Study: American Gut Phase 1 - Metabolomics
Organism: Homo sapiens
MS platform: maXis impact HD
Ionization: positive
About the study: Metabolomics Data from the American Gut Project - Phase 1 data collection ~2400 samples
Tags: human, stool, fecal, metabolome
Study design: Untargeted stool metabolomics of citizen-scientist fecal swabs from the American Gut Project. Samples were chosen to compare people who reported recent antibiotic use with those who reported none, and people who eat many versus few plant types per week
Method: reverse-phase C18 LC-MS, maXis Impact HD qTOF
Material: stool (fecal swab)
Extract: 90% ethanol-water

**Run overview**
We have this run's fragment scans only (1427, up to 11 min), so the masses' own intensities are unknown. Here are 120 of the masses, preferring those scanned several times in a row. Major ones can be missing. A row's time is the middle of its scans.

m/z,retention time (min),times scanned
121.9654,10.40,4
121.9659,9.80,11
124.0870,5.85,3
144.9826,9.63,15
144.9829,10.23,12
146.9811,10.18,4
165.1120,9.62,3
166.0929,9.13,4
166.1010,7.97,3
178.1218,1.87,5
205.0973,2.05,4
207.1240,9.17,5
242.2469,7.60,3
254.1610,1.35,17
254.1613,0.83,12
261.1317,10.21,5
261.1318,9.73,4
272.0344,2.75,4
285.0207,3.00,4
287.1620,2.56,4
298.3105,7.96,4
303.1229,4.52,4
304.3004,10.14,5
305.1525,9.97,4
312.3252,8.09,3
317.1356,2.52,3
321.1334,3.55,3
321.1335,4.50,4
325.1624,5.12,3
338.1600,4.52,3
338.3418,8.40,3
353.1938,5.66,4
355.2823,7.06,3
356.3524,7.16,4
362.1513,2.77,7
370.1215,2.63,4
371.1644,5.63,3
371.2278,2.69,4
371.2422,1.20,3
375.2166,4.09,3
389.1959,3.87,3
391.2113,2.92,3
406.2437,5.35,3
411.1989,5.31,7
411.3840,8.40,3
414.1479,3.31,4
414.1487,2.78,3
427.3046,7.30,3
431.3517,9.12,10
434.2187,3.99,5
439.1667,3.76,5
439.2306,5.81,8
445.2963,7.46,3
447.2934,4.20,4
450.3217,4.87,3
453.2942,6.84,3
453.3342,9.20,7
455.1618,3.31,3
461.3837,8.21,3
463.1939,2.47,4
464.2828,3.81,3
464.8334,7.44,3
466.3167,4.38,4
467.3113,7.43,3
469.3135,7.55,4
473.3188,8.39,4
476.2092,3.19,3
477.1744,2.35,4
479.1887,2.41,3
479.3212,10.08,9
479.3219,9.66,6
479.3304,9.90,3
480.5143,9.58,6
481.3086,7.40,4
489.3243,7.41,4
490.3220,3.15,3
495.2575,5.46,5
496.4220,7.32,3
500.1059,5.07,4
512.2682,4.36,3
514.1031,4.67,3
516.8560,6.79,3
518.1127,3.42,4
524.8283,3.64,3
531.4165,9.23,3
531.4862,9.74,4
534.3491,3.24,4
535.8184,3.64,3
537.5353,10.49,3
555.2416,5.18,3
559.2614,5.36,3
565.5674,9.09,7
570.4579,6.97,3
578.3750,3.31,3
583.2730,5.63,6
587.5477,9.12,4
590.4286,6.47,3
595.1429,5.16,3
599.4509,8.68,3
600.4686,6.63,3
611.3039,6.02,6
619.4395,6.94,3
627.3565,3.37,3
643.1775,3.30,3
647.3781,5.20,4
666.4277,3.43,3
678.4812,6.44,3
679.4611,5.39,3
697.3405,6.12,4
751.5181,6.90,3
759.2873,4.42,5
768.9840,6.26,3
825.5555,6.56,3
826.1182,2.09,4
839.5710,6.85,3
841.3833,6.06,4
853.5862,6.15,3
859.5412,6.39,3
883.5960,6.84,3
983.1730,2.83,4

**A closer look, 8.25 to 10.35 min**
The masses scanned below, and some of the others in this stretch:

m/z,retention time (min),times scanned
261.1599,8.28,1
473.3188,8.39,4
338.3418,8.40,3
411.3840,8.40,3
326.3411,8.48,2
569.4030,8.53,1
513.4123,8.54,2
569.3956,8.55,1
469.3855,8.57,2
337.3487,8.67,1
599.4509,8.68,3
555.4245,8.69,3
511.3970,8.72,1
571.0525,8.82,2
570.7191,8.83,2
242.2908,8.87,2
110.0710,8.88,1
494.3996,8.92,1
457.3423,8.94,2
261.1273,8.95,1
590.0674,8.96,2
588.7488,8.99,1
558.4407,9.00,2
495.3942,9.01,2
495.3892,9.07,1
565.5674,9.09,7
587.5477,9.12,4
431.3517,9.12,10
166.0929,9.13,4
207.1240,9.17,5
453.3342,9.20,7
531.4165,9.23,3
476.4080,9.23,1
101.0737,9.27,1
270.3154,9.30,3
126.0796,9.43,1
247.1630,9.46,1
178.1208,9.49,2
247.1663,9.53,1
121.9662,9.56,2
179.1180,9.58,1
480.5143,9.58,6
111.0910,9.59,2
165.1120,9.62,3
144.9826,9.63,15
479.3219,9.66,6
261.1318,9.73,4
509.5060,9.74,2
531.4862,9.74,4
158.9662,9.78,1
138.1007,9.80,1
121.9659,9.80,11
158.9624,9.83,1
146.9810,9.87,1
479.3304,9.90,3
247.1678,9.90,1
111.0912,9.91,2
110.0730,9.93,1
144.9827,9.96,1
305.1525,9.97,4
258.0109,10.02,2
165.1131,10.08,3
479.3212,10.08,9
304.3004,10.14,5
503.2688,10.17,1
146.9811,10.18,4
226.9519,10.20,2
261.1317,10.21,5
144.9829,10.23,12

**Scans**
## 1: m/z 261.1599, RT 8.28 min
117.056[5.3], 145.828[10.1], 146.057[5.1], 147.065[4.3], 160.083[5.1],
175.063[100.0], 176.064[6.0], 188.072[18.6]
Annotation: Formula candidates: C15H21N2O2+ 0.12.

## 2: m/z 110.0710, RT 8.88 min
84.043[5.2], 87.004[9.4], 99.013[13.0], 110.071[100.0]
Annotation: Ion formula probably C5H8N3+.

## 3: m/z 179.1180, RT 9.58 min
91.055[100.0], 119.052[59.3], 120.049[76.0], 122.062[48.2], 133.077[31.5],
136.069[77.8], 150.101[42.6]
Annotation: Ion formula probably C10H15N2O+.

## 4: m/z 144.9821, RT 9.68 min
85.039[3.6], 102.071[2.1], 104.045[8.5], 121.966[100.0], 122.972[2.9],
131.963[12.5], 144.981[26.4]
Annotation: Reads as inorganic or metal-containing ion. Estimated probability 0.80.

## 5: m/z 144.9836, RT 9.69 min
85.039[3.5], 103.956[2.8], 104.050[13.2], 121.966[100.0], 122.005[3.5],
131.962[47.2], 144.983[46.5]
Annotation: Ion formula probably C5H2N2NaS+. A better scan would help confirm this. Some main peaks are unassigned, so the spectrum may be mixed.

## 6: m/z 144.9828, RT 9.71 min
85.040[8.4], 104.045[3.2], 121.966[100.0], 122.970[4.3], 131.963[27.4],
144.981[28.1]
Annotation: Reads as inorganic or metal-containing ion. Estimated probability 0.80.

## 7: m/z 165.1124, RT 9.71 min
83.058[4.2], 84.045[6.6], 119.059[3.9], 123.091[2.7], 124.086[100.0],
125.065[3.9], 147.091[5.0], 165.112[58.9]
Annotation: Small ions: 124.086 C6H10N3+.

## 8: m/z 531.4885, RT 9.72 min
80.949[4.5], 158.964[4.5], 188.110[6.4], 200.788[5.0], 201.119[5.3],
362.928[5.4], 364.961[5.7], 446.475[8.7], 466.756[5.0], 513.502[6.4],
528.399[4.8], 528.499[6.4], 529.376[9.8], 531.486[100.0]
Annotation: Ion formula probably C32H64N2NaO2+. This ion alone may not settle the call.

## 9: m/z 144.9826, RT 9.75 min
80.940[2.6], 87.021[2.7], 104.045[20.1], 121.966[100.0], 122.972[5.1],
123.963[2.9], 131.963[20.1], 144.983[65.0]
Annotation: Reads as inorganic or metal-containing ion. Estimated probability 0.80.

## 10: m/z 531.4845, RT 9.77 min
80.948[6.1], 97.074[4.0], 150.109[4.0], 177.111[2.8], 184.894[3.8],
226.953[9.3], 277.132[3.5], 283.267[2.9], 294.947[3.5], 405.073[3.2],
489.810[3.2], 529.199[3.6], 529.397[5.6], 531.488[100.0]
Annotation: Ion formula probably C32H64N2NaO2+. This ion alone may not settle the call.

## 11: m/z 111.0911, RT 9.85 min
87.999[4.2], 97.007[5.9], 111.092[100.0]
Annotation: Ion formula probably C6H11N2+.

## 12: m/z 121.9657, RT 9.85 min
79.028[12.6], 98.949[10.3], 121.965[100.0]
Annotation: Reads as inorganic or metal-containing ion. A better scan would help confirm this. Estimated probability 0.68.

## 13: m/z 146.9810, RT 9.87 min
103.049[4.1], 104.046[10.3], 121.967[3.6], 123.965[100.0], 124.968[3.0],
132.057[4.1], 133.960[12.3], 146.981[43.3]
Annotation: Reads as inorganic or metal-containing ion. Estimated probability 0.80.

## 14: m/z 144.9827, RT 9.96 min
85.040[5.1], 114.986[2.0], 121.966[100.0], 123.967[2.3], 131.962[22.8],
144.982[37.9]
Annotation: Reads as inorganic or metal-containing ion. Estimated probability 0.80.

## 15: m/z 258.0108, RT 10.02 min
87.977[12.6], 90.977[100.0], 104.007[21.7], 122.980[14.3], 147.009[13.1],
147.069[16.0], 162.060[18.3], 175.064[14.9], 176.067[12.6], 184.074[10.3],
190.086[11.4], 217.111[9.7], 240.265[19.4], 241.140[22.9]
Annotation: Reads as inorganic or metal-containing ion. A better scan would help confirm this. Estimated probability 0.59.

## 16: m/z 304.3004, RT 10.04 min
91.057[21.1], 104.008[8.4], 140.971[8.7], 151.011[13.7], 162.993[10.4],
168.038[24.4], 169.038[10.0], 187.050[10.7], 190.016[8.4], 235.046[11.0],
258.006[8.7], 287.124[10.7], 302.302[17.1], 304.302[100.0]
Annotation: Ion formula probably C21H38N+. A better scan would help confirm this.

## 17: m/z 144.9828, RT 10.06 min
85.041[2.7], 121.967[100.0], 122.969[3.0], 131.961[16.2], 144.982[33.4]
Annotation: Reads as inorganic or metal-containing ion. Estimated probability 0.80.

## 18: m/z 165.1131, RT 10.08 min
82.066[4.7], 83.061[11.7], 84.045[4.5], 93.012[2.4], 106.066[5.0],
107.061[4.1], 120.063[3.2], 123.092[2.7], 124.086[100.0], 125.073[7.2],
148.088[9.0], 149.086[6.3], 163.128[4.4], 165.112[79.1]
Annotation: The ion is C8H13N4+. A better scan would help confirm this.

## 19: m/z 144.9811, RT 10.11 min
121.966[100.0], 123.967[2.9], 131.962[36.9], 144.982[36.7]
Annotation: Reads as inorganic or metal-containing ion. Estimated probability 0.80.

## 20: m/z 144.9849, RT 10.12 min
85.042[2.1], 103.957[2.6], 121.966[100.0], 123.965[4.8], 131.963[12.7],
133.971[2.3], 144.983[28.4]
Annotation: Reads as inorganic or metal-containing ion. A better scan would help confirm this. Estimated probability 0.71.

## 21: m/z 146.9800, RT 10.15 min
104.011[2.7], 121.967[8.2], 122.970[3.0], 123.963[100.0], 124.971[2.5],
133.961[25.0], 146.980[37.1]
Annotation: Reads as inorganic or metal-containing ion. Estimated probability 0.80.

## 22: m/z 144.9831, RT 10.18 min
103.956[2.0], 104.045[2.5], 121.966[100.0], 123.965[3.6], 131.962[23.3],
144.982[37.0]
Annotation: Reads as inorganic or metal-containing ion. Estimated probability 0.80.

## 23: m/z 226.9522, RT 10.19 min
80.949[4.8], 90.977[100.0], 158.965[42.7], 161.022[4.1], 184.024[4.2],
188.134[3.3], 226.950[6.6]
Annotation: Reads as salt cluster ion. Estimated probability 0.80.

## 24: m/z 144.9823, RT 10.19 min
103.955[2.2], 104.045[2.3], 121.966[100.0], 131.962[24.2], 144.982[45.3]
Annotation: Ion formula probably C5H2N2NaS+. A better scan would help confirm this. Some main peaks are unassigned, so the spectrum may be mixed.

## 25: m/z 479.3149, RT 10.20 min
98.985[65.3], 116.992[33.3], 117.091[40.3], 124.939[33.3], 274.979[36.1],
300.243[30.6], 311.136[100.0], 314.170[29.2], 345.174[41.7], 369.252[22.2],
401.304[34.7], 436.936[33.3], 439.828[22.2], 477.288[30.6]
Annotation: Ion formula probably C24H48O7P+. A better scan would help confirm this.

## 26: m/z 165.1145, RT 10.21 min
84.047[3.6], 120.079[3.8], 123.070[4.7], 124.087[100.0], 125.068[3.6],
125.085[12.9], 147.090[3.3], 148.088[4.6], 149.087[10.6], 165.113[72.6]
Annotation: Ion formula probably C8H13N4+. A better scan would help confirm this. Estimated probability 0.87.
Annotated peaks: 124.087 C6H10N3+ loss of C2H3N; 148.088 C8H10N3+ loss of NH3; 165.113 C8H13N4+ (precursor)

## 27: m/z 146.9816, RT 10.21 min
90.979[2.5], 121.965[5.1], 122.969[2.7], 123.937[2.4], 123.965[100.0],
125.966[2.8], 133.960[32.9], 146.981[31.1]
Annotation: Reads as inorganic or metal-containing ion. Estimated probability 0.80.

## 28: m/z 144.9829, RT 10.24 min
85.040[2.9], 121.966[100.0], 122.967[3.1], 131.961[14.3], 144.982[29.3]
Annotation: Reads as inorganic or metal-containing ion. Estimated probability 0.80.

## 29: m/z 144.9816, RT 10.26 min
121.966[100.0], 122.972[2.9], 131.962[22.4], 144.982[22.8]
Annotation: Reads as inorganic or metal-containing ion. Estimated probability 0.80.

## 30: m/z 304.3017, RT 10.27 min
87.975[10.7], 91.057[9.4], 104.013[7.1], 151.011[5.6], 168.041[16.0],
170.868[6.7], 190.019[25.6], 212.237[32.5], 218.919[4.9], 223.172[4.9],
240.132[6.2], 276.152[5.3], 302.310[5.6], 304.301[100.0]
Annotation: The ion is C21H38N+. A better scan would help confirm this.

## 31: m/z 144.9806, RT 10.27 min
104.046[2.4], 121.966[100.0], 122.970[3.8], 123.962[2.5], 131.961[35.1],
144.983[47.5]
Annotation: Reads as inorganic or metal-containing ion. Estimated probability 0.80.

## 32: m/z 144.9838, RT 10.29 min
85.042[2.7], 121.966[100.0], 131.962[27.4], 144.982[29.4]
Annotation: Ion formula probably C5H2N2NaS+. A better scan would help confirm this. Some main peaks are unassigned, so the spectrum may be mixed.

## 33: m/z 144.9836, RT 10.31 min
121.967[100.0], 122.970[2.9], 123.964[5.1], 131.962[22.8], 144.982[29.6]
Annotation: Ion formula probably C5H2N2NaS+. A better scan would help confirm this. Some main peaks are unassigned, so the spectrum may be mixed.

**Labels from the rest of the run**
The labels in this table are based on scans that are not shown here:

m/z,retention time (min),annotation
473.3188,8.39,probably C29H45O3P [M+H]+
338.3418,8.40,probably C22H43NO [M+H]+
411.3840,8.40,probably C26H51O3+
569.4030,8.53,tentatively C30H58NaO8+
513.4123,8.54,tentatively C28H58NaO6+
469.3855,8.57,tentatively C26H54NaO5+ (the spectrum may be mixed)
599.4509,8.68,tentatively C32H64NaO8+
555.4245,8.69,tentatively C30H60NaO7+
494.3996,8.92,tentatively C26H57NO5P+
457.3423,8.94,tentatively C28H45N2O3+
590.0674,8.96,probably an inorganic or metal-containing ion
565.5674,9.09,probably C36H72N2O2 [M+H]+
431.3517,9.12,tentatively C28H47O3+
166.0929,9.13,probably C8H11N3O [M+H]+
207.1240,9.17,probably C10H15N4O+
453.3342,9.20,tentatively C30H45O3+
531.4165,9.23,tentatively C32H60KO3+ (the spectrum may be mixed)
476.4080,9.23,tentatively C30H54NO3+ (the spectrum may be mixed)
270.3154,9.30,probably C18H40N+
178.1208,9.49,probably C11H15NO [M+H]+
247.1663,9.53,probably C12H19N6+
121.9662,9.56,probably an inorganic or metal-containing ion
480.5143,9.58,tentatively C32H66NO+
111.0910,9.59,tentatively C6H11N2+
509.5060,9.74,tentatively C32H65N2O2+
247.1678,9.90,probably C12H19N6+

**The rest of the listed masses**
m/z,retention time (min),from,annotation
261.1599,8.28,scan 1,unknown
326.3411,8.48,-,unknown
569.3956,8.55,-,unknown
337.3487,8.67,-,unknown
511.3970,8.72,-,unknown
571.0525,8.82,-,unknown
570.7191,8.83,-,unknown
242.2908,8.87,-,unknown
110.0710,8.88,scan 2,tentatively C5H8N3+
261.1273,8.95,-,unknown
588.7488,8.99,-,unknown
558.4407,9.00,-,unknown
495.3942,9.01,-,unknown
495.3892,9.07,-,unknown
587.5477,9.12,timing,probably [M+Na]+ of the molecule that gives 565.5674 (C36H72N2O2)
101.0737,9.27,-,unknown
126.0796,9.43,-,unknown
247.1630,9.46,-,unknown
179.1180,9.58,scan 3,tentatively C10H15N2O+
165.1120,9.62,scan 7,unknown
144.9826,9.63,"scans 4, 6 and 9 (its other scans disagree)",probably an inorganic or metal-containing ion
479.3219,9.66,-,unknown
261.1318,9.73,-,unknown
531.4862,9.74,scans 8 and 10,tentatively C32H64N2NaO2+
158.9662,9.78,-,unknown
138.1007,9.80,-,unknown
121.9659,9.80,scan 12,probably an inorganic or metal-containing ion
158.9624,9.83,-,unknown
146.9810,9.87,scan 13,probably an inorganic or metal-containing ion
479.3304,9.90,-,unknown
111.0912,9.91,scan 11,tentatively C6H11N2+
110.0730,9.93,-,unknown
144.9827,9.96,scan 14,probably an inorganic or metal-containing ion
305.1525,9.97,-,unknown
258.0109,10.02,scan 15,probably an inorganic or metal-containing ion
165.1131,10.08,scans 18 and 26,probably C8H13N4+
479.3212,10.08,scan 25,tentatively C24H48O7P+
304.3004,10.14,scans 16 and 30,tentatively C21H38N+
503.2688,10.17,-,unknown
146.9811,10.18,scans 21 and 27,probably an inorganic or metal-containing ion
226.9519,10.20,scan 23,probably a salt cluster ion
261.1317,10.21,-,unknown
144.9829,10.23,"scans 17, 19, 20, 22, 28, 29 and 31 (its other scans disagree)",probably an inorganic or metal-containing ion

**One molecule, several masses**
- At 9.09 min, 2 masses probably come from one molecule, C36H72N2O2: 565.5674 [M+H]+ and 587.5477 [M+Na]+.